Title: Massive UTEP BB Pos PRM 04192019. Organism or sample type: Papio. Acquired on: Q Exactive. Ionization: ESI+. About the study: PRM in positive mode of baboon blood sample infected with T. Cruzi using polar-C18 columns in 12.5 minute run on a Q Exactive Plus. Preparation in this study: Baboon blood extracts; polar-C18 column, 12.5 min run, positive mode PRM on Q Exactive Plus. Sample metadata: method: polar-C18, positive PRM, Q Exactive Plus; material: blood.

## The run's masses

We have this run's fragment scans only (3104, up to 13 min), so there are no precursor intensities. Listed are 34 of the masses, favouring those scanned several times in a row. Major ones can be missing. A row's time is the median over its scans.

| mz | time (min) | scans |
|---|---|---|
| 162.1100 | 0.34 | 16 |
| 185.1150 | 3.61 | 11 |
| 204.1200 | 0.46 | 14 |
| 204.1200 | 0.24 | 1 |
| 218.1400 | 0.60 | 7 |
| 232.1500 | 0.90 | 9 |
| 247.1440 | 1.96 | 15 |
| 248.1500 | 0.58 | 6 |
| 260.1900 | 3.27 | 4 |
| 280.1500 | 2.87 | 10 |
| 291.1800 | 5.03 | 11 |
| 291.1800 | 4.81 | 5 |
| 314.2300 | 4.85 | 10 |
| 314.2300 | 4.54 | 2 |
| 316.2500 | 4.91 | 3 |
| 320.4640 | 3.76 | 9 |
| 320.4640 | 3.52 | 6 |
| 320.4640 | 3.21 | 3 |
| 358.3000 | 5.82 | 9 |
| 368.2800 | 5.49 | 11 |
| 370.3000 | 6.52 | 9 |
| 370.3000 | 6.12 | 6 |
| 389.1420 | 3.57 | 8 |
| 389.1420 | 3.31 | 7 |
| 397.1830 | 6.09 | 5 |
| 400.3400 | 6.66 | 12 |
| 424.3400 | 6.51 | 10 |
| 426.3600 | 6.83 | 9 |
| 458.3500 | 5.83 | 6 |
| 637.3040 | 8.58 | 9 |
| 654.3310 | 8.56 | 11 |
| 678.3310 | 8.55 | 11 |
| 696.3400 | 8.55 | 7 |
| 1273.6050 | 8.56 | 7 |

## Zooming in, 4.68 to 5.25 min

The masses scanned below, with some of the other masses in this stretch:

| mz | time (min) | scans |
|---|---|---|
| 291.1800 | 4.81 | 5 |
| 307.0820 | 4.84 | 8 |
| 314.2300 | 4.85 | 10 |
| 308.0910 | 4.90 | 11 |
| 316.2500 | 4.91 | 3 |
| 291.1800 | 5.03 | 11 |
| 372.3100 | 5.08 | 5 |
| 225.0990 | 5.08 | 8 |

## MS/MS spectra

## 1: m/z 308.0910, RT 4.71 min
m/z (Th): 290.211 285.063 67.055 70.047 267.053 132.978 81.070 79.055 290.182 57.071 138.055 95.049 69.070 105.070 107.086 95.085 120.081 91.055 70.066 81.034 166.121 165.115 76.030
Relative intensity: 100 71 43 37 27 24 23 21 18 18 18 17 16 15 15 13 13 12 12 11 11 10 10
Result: By mass alone: 120.081 C8H10N+, 107.086 C8H11+, 105.070 C8H9+, 91.055 C7H7+, 81.070 C6H9+, 79.055 C6H7+, 70.066 C4H8N+, 69.070 C5H9+, 67.055 C5H7+, 57.071 C4H9+. No confident formula. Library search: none.

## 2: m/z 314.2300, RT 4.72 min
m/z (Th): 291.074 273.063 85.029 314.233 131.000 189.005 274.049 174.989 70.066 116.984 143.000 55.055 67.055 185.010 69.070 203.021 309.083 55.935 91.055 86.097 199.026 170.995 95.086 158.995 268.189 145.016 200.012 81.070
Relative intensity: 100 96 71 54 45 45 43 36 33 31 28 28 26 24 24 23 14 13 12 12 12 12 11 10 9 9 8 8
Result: Best ion formula, uncertain: C17H32NO4+. Much of the strong signal is not assigned to this ion.

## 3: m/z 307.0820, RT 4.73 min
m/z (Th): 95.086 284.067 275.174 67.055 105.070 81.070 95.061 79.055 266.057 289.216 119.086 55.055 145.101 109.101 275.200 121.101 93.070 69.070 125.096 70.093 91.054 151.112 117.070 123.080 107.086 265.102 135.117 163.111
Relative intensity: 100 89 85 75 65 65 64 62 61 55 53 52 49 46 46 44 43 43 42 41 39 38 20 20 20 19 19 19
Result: Best ion formula, uncertain: C15H15O7+. The call may need more than this one scan.

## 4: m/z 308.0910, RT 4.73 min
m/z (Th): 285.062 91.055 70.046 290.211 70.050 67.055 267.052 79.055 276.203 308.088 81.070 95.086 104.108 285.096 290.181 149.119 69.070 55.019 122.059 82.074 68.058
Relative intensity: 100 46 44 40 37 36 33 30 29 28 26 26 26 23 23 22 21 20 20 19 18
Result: By mass alone: 104.108 C5H14NO+, 95.086 C7H11+, 91.055 C7H7+, 81.070 C6H9+, 79.055 C6H7+, 69.070 C5H9+, 67.055 C5H7+, 55.019 C3H3O+. No confident formula. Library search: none.

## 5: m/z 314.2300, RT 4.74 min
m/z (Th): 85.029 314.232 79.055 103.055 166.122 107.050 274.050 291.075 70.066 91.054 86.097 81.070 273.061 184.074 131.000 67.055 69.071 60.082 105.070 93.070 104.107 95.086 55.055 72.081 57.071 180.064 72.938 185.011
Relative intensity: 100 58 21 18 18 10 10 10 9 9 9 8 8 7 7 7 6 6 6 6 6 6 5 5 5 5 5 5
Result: Best ion formula, uncertain: C17H32NO4+. A better scan would help confirm this. Estimated probability 0.81.
Assigned peaks: 55.055 = C4H7+; 57.071 = C4H9+; 60.082 = C3H10N+; 67.055 = C5H7+; 69.071 = C5H9+; 70.066 = C4H8N+; 72.081 = C4H10N+; 79.055 = C6H7+; 81.070 = C6H9+; 85.029 = C4H5O2+; 86.097 = C5H12N+; 91.054 = C7H7+; 93.070 = C7H9+; 95.086 = C7H11+; 103.055 = C8H7+; 104.107 = C5H14NO+; 105.070 = C8H9+; 107.050 = C7H7O+; 166.122 = C10H16NO+; 314.232 = C17H32NO4+ precursor

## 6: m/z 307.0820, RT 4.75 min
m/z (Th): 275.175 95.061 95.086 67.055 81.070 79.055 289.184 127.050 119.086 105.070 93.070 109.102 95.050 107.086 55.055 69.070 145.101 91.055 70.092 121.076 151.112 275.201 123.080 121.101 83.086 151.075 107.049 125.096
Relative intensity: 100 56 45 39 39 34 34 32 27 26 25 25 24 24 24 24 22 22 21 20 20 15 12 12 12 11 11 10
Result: By mass alone: 145.101 C11H13+, 121.101 C9H13+, 109.102 C8H13+, 107.086 C8H11+, 105.070 C8H9+, 95.086 C7H11+, 95.061 C5H7N2+, 93.070 C7H9+, 91.055 C7H7+, 83.086 C6H11+, 81.070 C6H9+, 79.055 C6H7+, 69.070 C5H9+, 67.055 C5H7+, 55.055 C4H7+. No confident formula. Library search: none.

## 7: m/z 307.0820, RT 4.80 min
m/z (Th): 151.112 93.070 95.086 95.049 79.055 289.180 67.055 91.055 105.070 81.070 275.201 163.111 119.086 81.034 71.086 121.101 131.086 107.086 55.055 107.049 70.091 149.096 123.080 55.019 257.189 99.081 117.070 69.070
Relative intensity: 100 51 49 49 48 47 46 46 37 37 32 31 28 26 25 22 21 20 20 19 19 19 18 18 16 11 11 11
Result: By mass alone: 119.086 C9H11+, 107.086 C8H11+, 105.070 C8H9+, 95.086 C7H11+, 93.070 C7H9+, 91.055 C7H7+, 81.070 C6H9+, 79.055 C6H7+, 71.086 C5H11+, 69.070 C5H9+, 67.055 C5H7+, 55.055 C4H7+, 55.019 C3H3O+. Formula candidates: C15H15O7+ 0.43. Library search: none.

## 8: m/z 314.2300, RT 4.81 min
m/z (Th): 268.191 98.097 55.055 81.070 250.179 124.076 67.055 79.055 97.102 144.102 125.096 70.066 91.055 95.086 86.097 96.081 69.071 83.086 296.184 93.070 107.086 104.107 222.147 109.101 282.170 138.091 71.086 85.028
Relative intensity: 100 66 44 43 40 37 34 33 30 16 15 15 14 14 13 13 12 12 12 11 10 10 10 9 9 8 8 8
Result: Best ion formula, uncertain: C17H32NO4+. Estimated probability 0.63.
Assigned peaks: 55.055 = C4H7+; 67.055 = C5H7+; 69.071 = C5H9+; 70.066 = C4H8N+; 71.086 = C5H11+; 79.055 = C6H7+; 81.070 = C6H9+; 83.086 = C6H11+; 85.028 = C4H5O2+; 86.097 = C5H12N+; 91.055 = C7H7+; 93.070 = C7H9+; 95.086 = C7H11+; 96.081 = C6H10N+; 97.102 = C7H13+; 98.097 = C6H12N+; 104.107 = C5H14NO+; 107.086 = C8H11+; 109.101 = C8H13+; 124.076 = C7H10NO+; 125.096 = C8H13O+; 138.091 = C8H12NO+; 144.102 = C7H14NO2+; 250.179 = C15H24NO2+; 268.191 = C15H26NO3+

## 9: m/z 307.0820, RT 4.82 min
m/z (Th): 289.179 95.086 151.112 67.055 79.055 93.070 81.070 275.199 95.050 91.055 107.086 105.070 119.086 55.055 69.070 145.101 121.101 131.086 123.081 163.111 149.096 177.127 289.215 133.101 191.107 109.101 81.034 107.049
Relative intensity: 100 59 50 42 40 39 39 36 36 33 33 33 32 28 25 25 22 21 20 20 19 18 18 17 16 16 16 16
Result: By mass alone: 145.101 C11H13+, 109.101 C8H13+, 107.086 C8H11+, 105.070 C8H9+, 95.086 C7H11+, 93.070 C7H9+, 91.055 C7H7+, 81.070 C6H9+, 79.055 C6H7+, 69.070 C5H9+, 67.055 C5H7+, 55.055 C4H7+. No confident formula. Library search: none.

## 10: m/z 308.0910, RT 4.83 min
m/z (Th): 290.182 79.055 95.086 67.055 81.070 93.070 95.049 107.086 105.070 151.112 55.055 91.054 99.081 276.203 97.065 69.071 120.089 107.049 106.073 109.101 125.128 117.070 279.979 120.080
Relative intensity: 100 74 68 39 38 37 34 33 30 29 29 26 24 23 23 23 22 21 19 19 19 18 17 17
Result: By mass alone: 105.070 C8H9+, 95.086 C7H11+, 93.070 C7H9+, 91.054 C7H7+, 81.070 C6H9+, 79.055 C6H7+, 69.071 C5H9+, 67.055 C5H7+, 55.055 C4H7+. No confident formula. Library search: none.

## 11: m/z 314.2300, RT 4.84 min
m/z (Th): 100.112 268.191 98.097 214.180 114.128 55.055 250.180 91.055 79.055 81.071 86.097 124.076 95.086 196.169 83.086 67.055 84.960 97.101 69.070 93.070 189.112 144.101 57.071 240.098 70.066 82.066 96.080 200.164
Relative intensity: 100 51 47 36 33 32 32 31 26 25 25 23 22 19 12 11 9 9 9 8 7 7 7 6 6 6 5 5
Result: Ion formula C17H32NO4+; adduct and structure open. Estimated probability 0.90. Likely class: Fatty Acyls. A better scan would help confirm this.
Assigned peaks: 55.055 = C4H7+; 57.071 = C4H9+; 67.055 = C5H7+; 69.070 = C5H9+; 70.066 = C4H8N+; 79.055 = C6H7+; 81.071 = C6H9+; 82.066 = C5H8N+; 83.086 = C6H11+; 86.097 = C5H12N+; 91.055 = C7H7+; 93.070 = C7H9+; 95.086 = C7H11+; 96.080 = C6H10N+; 97.101 = C7H13+; 98.097 = C6H12N+; 100.112 = C6H14N+; 114.128 = C7H16N+; 124.076 = C7H10NO+; 144.101 = C7H14NO2+; 189.112 = C9H17O4+; 196.169 = C12H22NO+; 200.164 = C11H22NO2+; 214.180 = C12H24NO2+; 250.180 = C15H24NO2+; 268.191 = C15H26NO3+

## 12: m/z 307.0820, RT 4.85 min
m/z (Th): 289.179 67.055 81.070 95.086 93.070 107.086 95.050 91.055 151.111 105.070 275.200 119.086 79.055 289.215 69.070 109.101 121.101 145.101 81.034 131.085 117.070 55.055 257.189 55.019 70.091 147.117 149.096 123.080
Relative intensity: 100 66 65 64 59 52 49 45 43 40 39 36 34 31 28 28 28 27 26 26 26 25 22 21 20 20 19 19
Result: By mass alone: 119.086 C9H11+, 109.101 C8H13+, 107.086 C8H11+, 105.070 C8H9+, 95.086 C7H11+, 93.070 C7H9+, 91.055 C7H7+, 81.070 C6H9+, 79.055 C6H7+, 69.070 C5H9+, 67.055 C5H7+, 55.055 C4H7+, 55.019 C3H3O+. No confident formula. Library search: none.

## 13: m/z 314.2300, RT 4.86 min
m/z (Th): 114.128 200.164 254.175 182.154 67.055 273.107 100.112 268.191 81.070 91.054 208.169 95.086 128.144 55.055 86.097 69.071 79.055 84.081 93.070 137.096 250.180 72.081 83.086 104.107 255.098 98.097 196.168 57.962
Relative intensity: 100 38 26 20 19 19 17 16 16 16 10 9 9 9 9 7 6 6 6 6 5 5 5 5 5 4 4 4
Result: By mass alone: 128.144 C8H18N+, 114.128 C7H16N+, 100.112 C6H14N+, 95.086 C7H11+, 93.070 C7H9+, 91.054 C7H7+, 86.097 C5H12N+, 84.081 C5H10N+, 83.086 C6H11+, 81.070 C6H9+, 79.055 C6H7+, 72.081 C4H10N+, 69.071 C5H9+, 67.055 C5H7+, 55.055 C4H7+. Formula candidates: C17H32NO4+ 0.25. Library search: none.

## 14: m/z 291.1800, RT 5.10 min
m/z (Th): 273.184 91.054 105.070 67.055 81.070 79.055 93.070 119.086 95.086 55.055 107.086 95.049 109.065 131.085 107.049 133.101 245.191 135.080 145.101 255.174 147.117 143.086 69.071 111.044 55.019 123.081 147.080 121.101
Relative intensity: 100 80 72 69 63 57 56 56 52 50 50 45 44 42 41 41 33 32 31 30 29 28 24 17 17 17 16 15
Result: Best ion formula, uncertain: C14H27O6+. Estimated probability 0.58.
Assigned peaks: 55.019 = C3H3O+; 55.055 = C4H7+; 67.055 = C5H7+; 69.071 = C5H9+; 79.055 = C6H7+; 81.070 = C6H9+; 91.054 = C7H7+; 93.070 = C7H9+; 95.049 = C6H7O+; 95.086 = C7H11+; 105.070 = C8H9+; 107.049 = C7H7O+; 107.086 = C8H11+; 109.065 = C7H9O+; 111.044 = C6H7O2+; 119.086 = C9H11+; 121.101 = C9H13+; 123.081 = C8H11O+; 131.085 = C10H11+; 133.101 = C10H13+; 135.080 = C9H11O+; 143.086 = C11H11+; 145.101 = C11H13+; 147.080 = C10H11O+; 147.117 = C11H15+

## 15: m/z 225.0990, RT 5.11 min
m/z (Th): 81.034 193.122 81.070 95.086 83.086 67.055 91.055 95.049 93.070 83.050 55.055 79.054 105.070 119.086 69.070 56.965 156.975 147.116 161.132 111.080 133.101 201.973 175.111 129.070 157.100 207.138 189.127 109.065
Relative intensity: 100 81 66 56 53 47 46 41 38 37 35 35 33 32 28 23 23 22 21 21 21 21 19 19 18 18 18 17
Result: By mass alone: 119.086 C9H11+, 105.070 C8H9+, 95.086 C7H11+, 91.055 C7H7+, 83.086 C6H11+, 81.070 C6H9+, 79.054 C6H7+, 69.070 C5H9+, 67.055 C5H7+, 55.055 C4H7+. No confident formula. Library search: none.

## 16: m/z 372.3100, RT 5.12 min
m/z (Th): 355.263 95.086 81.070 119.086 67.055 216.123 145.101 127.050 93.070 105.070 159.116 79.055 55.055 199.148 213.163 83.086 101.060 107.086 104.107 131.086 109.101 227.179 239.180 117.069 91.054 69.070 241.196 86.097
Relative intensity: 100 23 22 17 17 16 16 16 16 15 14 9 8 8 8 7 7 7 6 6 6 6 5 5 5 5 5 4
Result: Ion formula C21H42NO4+; adduct and structure open. A better scan would help confirm this. Estimated probability 0.98.
Assigned peaks: 55.055 = C4H7+; 67.055 = C5H7+; 69.070 = C5H9+; 79.055 = C6H7+; 81.070 = C6H9+; 83.086 = C6H11+; 91.054 = C7H7+; 93.070 = C7H9+; 95.086 = C7H11+; 101.060 = C5H9O2+; 105.070 = C8H9+; 107.086 = C8H11+; 109.101 = C8H13+; 117.069 = C9H9+; 119.086 = C9H11+; 131.086 = C10H11+; 145.101 = C11H13+; 159.116 = C12H15+; 199.148 = C15H19+; 216.123 = C10H18NO4+; 241.196 = C18H25+
Ranked candidates for C21H38O4 [M+NH4]+: Rioprostil, CCCCC(C)(O)CC=CC1C(O)CC(=O)C1CCCCCCCO, p=11%; none of these, p=89%

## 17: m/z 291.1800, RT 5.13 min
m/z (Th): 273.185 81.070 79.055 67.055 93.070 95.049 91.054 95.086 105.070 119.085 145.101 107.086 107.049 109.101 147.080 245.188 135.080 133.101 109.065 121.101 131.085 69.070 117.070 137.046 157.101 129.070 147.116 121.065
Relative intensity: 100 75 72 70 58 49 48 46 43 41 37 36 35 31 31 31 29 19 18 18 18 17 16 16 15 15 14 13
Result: Best ion formula, uncertain: C14H27O6+. Estimated probability 0.58.
Assigned peaks: 67.055 = C5H7+; 69.070 = C5H9+; 79.055 = C6H7+; 81.070 = C6H9+; 91.054 = C7H7+; 93.070 = C7H9+; 95.049 = C6H7O+; 95.086 = C7H11+; 105.070 = C8H9+; 107.049 = C7H7O+; 107.086 = C8H11+; 109.065 = C7H9O+; 109.101 = C8H13+; 117.070 = C9H9+; 119.085 = C9H11+; 121.065 = C8H9O+; 121.101 = C9H13+; 129.070 = C10H9+; 131.085 = C10H11+; 133.101 = C10H13+; 135.080 = C9H11O+; 137.046 = C4H9O5+; 145.101 = C11H13+; 147.080 = C10H11O+; 147.116 = C11H15+; 157.101 = C12H13+

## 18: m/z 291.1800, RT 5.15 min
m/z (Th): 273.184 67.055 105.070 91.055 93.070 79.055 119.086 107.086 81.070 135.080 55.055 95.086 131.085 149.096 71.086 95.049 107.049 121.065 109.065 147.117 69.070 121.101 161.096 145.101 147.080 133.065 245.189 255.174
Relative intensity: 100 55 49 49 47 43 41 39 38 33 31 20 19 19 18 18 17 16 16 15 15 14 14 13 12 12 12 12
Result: Best ion formula, uncertain: C14H27O6+. Estimated probability 0.58.
Assigned peaks: 55.055 = C4H7+; 67.055 = C5H7+; 69.070 = C5H9+; 71.086 = C5H11+; 79.055 = C6H7+; 81.070 = C6H9+; 91.055 = C7H7+; 93.070 = C7H9+; 95.049 = C6H7O+; 95.086 = C7H11+; 105.070 = C8H9+; 107.049 = C7H7O+; 107.086 = C8H11+; 109.065 = C7H9O+; 119.086 = C9H11+; 121.065 = C8H9O+; 121.101 = C9H13+; 131.085 = C10H11+; 133.065 = C9H9O+; 135.080 = C9H11O+; 145.101 = C11H13+; 147.080 = C10H11O+; 147.117 = C11H15+; 149.096 = C10H13O+; 161.096 = C11H13O+

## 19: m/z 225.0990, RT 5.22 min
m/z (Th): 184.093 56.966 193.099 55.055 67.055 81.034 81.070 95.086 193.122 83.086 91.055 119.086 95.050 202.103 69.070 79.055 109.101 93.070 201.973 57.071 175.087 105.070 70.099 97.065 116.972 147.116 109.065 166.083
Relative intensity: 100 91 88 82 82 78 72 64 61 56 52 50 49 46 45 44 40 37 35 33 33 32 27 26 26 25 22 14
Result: By mass alone: 119.086 C9H11+, 105.070 C8H9+, 95.086 C7H11+, 93.070 C7H9+, 91.055 C7H7+, 83.086 C6H11+, 81.070 C6H9+, 79.055 C6H7+, 69.070 C5H9+, 67.055 C5H7+, 57.071 C4H9+, 55.055 C4H7+. No confident formula. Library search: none.

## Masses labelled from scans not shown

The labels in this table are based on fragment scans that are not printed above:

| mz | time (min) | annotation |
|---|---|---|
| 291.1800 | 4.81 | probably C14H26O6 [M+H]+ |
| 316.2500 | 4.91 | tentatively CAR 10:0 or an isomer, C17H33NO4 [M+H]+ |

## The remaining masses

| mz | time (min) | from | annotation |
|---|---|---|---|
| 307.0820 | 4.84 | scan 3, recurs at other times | tentatively C15H15O7+ (perhaps background, or a peak's tail) |
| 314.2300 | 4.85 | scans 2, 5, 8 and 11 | tentatively C17H32NO4+ (the spectrum may be mixed) |
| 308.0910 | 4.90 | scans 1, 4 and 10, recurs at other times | unknown (perhaps background, or a peak's tail) |
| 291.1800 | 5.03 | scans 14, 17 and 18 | tentatively C14H27O6+ |
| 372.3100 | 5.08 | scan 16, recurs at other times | probably C21H42NO4+ (perhaps background, or a peak's tail) |
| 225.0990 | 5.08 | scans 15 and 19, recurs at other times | unknown (perhaps background, or a peak's tail) |